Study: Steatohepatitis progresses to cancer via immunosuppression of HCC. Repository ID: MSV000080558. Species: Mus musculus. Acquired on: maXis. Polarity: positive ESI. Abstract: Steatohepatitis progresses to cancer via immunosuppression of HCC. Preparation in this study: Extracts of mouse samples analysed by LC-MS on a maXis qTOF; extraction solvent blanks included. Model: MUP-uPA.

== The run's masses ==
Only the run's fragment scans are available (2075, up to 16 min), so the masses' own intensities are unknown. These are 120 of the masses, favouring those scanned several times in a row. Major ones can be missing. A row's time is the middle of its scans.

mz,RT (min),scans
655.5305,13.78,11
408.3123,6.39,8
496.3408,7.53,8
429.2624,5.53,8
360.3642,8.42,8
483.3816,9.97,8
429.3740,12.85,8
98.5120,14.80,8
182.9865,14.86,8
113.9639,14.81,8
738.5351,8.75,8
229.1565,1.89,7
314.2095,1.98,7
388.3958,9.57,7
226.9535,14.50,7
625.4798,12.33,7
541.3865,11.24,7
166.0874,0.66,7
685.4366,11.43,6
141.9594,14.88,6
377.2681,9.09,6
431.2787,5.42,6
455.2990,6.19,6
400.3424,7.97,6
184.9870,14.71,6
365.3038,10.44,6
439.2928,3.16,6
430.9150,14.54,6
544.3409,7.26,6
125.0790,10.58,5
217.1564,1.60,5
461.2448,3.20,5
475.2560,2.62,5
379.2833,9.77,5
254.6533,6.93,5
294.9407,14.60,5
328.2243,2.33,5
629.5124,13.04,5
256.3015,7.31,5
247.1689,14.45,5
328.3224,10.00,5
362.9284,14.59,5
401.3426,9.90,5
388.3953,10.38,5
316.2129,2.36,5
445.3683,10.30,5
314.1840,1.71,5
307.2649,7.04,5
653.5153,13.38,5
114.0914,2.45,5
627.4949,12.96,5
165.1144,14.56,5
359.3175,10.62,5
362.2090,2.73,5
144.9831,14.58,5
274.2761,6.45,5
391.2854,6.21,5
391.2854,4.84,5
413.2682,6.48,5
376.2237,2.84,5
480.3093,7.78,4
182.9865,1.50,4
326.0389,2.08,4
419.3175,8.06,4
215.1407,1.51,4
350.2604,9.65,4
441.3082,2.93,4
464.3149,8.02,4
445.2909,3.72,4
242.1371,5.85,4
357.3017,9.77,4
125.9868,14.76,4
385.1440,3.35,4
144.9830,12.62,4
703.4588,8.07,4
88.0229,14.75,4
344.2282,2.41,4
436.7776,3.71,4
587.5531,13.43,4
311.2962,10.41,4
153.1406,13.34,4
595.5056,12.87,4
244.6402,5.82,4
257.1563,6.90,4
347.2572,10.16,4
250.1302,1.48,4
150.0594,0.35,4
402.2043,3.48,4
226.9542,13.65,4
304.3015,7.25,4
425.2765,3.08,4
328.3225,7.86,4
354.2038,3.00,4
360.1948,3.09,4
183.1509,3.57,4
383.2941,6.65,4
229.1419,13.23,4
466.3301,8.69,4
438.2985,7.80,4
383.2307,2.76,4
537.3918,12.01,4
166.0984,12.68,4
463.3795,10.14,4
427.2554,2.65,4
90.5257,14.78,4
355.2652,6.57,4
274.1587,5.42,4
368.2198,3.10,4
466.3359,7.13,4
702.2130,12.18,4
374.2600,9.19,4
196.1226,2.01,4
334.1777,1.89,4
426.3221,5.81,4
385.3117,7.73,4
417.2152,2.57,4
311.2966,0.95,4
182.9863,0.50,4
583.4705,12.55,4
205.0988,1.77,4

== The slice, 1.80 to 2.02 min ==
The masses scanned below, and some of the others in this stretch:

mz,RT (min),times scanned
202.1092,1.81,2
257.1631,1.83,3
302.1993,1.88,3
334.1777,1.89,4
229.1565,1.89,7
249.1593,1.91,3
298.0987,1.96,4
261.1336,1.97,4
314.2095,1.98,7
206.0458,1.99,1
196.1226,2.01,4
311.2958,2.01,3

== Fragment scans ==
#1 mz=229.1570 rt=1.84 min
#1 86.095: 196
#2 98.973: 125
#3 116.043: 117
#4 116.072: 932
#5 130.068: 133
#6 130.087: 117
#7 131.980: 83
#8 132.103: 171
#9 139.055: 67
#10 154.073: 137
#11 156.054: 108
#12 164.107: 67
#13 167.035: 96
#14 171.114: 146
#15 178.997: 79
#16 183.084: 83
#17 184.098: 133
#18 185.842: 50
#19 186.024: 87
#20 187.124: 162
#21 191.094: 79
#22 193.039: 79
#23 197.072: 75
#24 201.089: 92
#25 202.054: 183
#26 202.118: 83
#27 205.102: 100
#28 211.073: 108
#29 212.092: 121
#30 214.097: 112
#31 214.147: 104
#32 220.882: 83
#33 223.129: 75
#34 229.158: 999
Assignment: Losses from the precursor: C2H7N to 184.098. Formula: undetermined. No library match.

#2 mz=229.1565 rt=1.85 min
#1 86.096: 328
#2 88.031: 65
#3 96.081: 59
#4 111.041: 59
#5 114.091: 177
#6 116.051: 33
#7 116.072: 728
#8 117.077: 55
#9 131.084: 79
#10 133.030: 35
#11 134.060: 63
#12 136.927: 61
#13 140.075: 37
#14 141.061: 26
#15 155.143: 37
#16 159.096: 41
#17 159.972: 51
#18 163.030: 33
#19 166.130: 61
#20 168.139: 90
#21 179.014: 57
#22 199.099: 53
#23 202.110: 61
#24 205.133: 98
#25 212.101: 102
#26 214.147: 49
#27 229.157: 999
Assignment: Likely formula C11H20N2O3 ([M+H]+, ion C11H21N2O3+). A better scan would help confirm this. Confidence 0.86.
Peaks: 229.157 = precursor | 168.139 = C10H18NO+ | 155.143 = C10H19O+ | 134.060 = C8H8NO+ | 116.072 = C5H10NO2+ | 114.091 = C6H12NO+ | 96.081 = C6H10N+ | 86.096 = C5H12N+
Ranked candidates for C11H20N2O3 [M+H]+: H-Ile-Pro-OH, CCC(C)C(N)C(=O)N1CCCC1C(=O)O (11%) | Leucylproline, CC(C)CC(N)C(=O)N1CCCC1C(=O)O (7%) | something else (82%)

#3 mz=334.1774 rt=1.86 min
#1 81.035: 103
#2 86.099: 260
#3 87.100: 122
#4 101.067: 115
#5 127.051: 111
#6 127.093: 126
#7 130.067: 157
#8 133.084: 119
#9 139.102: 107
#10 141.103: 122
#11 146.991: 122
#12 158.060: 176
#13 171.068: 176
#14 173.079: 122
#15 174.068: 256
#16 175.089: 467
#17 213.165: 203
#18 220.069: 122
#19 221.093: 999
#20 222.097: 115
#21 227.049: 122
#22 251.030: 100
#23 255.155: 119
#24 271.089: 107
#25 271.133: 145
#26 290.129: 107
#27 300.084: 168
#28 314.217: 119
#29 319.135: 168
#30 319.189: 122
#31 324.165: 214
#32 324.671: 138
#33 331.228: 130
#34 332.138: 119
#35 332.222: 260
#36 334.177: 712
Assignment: Ion formula probably C17H24N3O4+. A better scan would help confirm this.

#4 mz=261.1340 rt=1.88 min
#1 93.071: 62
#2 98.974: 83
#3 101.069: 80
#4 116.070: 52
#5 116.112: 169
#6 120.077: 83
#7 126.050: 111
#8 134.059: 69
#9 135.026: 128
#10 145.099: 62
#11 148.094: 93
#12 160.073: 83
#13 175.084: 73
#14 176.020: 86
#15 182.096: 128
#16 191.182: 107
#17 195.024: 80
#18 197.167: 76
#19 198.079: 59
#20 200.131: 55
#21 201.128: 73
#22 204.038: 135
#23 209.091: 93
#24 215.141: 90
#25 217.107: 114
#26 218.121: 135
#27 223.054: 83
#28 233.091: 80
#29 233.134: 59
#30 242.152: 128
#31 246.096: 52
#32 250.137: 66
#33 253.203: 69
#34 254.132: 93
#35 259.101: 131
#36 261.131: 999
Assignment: Small ions: 116.070 C5H10NO2+, 93.071 C7H9+. Formula: undetermined. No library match.

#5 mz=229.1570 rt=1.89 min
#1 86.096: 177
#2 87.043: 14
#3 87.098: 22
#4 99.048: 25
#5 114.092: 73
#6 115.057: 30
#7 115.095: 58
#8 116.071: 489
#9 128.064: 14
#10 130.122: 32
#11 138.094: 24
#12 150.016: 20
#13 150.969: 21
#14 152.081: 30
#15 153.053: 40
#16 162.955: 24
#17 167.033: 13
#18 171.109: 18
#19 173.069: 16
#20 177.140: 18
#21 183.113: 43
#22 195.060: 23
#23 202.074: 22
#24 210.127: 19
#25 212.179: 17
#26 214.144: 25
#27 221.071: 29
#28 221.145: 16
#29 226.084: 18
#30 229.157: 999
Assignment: Likely formula C11H20N2O3 ([M+H]+, ion C11H21N2O3+). A better scan would help confirm this. Confidence 0.90.
Peaks: 229.157 = precursor | 183.113 = C9H15N2O2+ | 130.122 = C7H16NO+ | 116.071 = C5H10NO2+ | 114.092 = C6H12NO+ | 86.096 = C5H12N+
Ranked candidates for C11H20N2O3 [M+H]+: H-Ile-Pro-OH, CCC(C)C(N)C(=O)N1CCCC1C(=O)O (26%) | Leucylproline, CC(C)CC(N)C(=O)N1CCCC1C(=O)O (15%) | something else (59%)

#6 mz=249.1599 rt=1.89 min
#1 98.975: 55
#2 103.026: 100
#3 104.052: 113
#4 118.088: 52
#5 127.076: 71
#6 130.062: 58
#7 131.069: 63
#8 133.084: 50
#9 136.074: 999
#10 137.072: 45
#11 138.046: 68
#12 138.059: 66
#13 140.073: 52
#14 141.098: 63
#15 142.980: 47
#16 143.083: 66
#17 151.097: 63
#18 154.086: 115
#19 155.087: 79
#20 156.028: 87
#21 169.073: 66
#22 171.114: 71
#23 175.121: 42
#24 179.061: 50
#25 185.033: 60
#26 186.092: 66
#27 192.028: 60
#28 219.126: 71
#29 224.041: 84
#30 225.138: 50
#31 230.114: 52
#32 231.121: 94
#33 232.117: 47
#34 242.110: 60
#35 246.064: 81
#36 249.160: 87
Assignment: Ion formula probably C14H21N2O2+. Another ion of the same compound would help confirm this. Some main peaks are unassigned, so the spectrum may be mixed.

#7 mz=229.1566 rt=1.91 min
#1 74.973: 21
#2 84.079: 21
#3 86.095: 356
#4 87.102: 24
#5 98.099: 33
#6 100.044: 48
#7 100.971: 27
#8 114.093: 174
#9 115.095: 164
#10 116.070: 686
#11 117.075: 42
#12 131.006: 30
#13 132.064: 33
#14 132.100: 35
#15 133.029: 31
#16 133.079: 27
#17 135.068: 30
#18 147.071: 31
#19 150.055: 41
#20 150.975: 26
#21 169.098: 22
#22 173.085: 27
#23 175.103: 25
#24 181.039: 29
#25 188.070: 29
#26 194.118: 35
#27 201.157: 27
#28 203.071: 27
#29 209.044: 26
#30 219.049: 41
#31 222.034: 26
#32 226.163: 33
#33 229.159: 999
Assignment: Small ions: 116.070 C5H10NO2+. Formula candidates: C11H21N2O3+ 0.08. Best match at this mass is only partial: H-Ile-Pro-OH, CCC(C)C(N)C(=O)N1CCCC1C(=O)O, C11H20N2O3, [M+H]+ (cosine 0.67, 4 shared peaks).

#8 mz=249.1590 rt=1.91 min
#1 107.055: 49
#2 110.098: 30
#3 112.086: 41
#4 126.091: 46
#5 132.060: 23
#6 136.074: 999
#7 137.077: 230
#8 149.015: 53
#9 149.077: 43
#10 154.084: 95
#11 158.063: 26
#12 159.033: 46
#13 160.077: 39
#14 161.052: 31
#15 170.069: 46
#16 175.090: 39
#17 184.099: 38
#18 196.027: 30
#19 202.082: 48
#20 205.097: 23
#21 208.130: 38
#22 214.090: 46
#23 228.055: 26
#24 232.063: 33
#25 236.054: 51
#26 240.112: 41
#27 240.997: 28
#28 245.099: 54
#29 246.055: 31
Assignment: Ion formula probably C14H21N2O2+. Another ion of the same compound would help confirm this. Confidence 0.77.
Peaks: 136.074 = C8H10NO+ | 126.091 = C7H12NO+

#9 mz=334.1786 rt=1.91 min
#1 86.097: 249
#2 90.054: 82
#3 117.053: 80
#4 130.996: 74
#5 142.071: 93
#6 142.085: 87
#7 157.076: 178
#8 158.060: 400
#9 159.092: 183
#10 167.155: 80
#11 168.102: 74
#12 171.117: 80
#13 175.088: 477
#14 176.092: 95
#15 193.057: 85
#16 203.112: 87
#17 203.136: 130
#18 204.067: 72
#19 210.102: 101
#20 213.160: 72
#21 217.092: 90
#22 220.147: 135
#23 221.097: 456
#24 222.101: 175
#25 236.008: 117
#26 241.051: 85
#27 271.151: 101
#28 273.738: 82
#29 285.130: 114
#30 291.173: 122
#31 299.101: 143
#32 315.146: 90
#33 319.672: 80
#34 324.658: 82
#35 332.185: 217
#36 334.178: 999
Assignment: Ion formula probably C17H24N3O4+. A better scan would help confirm this. Confidence 0.73.
Peaks: 334.178 = precursor | 221.097 = C16H13O+ | 213.160 = C11H21N2O2+ | 204.067 = C11H10NO3+ | 175.088 = C10H11N2O+ | 171.117 = C13H15+ | 168.102 = C9H14NO2+ | 167.155 = C10H19N2+ | 159.092 = C10H11N2+ | 158.060 = C10H8NO+ | 157.076 = C10H9N2+ | 142.085 = C7H12NO2+ | 90.054 = C3H8NO2+ | 86.097 = C5H12N+

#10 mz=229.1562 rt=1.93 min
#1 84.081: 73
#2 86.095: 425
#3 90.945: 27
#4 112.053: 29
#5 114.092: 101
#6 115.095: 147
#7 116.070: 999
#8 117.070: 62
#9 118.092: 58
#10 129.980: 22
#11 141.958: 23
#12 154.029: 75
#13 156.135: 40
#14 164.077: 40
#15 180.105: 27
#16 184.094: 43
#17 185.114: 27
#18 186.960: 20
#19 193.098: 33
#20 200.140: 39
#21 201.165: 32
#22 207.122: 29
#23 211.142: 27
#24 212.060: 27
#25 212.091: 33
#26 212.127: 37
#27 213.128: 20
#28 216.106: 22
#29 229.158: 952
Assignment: Formula candidates: C11H21N2O3+ 0.77. The first would be C11H20N2O3 as [M+H]+. Assuming C11H21N2O3+: assigned product ions: 117.070 C9H9+, 116.070 C5H10NO2+, 114.092 C6H12NO+, 86.095 C5H12N+, 84.081 C5H10N+. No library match.

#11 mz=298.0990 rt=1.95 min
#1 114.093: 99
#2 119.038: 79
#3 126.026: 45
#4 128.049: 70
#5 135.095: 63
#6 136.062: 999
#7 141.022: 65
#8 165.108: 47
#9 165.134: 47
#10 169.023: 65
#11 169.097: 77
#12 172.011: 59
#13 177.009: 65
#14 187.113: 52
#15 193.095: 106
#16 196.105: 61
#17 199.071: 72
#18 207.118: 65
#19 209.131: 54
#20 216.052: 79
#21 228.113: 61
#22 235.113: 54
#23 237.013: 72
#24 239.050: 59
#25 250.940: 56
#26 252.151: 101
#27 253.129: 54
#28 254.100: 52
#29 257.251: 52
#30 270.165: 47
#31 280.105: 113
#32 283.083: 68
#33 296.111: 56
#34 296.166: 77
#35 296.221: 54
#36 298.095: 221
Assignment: Tentatively 5'-methylthioadenosine, CSCC1OC(n2cnc3c(N)ncnc32)C(O)C1O (C11H15N5O3S, [M+H]+). A better scan would help confirm this. Confidence 0.65.
Peaks: 298.095 = precursor | 239.050 = C10H11N2O3S+ | 216.052 = C9H6N5O2+ | 169.097 = C8H13N2O2+ | 141.022 = C4H5N4S+ | 136.062 = C5H6N5+ | 128.049 = C9H6N+ | 114.093 = C6H12NO+
Ranked candidates for C11H15N5O3S [M+H]+: 5'-methylthioadenosine, CSCC1OC(n2cnc3c(N)ncnc32)C(O)C1O (65%) | something else (35%)

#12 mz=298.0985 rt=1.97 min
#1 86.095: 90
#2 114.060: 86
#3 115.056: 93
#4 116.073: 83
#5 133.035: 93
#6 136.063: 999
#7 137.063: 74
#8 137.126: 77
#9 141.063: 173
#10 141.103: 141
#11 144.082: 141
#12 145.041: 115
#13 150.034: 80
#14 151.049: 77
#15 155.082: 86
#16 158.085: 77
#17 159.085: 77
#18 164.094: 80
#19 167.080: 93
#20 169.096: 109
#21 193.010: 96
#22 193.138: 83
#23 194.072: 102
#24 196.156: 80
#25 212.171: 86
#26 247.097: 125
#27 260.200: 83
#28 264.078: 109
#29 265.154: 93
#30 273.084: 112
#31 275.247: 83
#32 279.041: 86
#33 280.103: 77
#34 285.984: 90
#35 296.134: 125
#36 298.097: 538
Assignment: Likely formula C11H15N5O3S ([M+H]+, ion C11H16N5O3S+). A better scan would help confirm this. Confidence 0.76.
Peaks: 298.097 = precursor | 169.096 = C8H13N2O2+ | 159.085 = C8H15OS+ | 155.082 = C7H11N2O2+ | 151.049 = C7H7N2O2+ | 145.041 = C8H5N2O+ | 141.103 = C7H13N2O+ | 137.063 = C5H13O2S+ | 115.056 = C6H11S+ | 86.095 = C5H12N+
Ranked candidates for C11H15N5O3S [M+H]+: 5'-methylthioadenosine, CSCC1OC(n2cnc3c(N)ncnc32)C(O)C1O (41%) | CSC1C(O)C(CO)OC1n1cnc2c(N)ncnc21 (8%) | CC1(n2cnc3c(N)ncnc32)OC(CO)C(O)C1S (3%) | something else (48%)

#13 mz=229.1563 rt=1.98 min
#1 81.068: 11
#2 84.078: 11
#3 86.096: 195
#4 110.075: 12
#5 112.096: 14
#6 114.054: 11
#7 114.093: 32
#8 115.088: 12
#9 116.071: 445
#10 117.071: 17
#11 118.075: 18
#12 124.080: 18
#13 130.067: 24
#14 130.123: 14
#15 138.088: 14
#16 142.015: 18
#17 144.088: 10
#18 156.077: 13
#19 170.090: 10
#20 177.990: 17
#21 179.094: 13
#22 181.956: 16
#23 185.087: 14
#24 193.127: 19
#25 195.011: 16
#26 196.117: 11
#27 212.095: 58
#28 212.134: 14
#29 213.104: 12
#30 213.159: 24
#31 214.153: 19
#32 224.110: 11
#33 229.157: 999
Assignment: Likely formula C11H20N2O3 ([M+H]+, ion C11H21N2O3+). Confidence 0.89. Likely class: Carboxylic acids and derivatives.
Peaks: 229.157 = precursor | 116.071 = C5H10NO2+ | 114.093 = C6H12NO+ | 86.096 = C5H12N+
Ranked candidates for C11H20N2O3 [M+H]+: H-Ile-Pro-OH, CCC(C)C(N)C(=O)N1CCCC1C(=O)O (10%) | Leucylproline, CC(C)CC(N)C(=O)N1CCCC1C(=O)O (7%) | something else (83%)

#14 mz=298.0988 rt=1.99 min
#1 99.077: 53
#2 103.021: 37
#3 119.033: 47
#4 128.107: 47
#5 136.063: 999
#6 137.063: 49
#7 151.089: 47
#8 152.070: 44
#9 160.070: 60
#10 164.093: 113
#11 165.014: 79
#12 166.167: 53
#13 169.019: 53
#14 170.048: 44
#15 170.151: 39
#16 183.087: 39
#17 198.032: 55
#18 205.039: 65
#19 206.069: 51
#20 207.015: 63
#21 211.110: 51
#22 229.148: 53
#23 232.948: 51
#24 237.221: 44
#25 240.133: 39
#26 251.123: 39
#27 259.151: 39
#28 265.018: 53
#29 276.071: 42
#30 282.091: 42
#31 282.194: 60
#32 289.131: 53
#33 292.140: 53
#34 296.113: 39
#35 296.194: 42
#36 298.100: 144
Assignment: [M+H]+ of C11H15N5O3S; a weak lead is 5'-methylthioadenosine, CSCC1OC(n2cnc3c(N)ncnc32)C(O)C1O or something close to it. Confidence 0.56.
Peaks: 298.100 = precursor | 205.039 = C5H9N4O3S+ | 198.032 = C7H8N3O2S+ | 170.048 = C5H8N5S+ | 169.019 = C5H5N4OS+ | 164.093 = C7H10N5+ | 152.070 = C8H10NO2+ | 137.063 = C5H13O2S+ | 128.107 = C7H14NO+ | 119.033 = C5H3N4+
Ranked candidates for C11H15N5O3S [M+H]+: 5'-methylthioadenosine, CSCC1OC(n2cnc3c(N)ncnc32)C(O)C1O (7%) | CSC1C(O)C(CO)OC1n1cnc2c(N)ncnc21 (4%) | something else (89%)

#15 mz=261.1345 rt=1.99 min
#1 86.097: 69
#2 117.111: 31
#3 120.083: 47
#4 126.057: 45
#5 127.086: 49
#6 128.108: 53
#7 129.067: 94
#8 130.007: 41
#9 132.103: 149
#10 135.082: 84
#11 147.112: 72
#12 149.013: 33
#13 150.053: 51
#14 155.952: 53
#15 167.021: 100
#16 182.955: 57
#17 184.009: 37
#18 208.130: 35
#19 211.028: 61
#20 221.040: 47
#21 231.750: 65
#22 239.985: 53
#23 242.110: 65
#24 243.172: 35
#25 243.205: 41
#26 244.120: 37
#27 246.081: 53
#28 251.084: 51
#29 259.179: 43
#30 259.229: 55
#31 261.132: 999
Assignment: Small ions: 147.112 C6H15N2O2+, 128.108 C7H14NO+, 86.097 C5H12N+. Formula: undetermined. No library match.

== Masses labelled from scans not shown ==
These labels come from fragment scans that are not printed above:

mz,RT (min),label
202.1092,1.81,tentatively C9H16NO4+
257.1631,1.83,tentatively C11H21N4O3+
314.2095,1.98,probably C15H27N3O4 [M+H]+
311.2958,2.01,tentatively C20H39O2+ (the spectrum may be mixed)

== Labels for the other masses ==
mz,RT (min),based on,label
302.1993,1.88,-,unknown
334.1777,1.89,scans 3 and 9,tentatively C17H24N3O4+
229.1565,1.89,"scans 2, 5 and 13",probably C11H20N2O3 [M+H]+
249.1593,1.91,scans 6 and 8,tentatively C14H21N2O2+ (the spectrum may be mixed)
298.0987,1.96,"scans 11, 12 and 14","tentatively 5'-methylthioadenosine, C11H15N5O3S [M+H]+"
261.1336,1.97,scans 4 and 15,unknown
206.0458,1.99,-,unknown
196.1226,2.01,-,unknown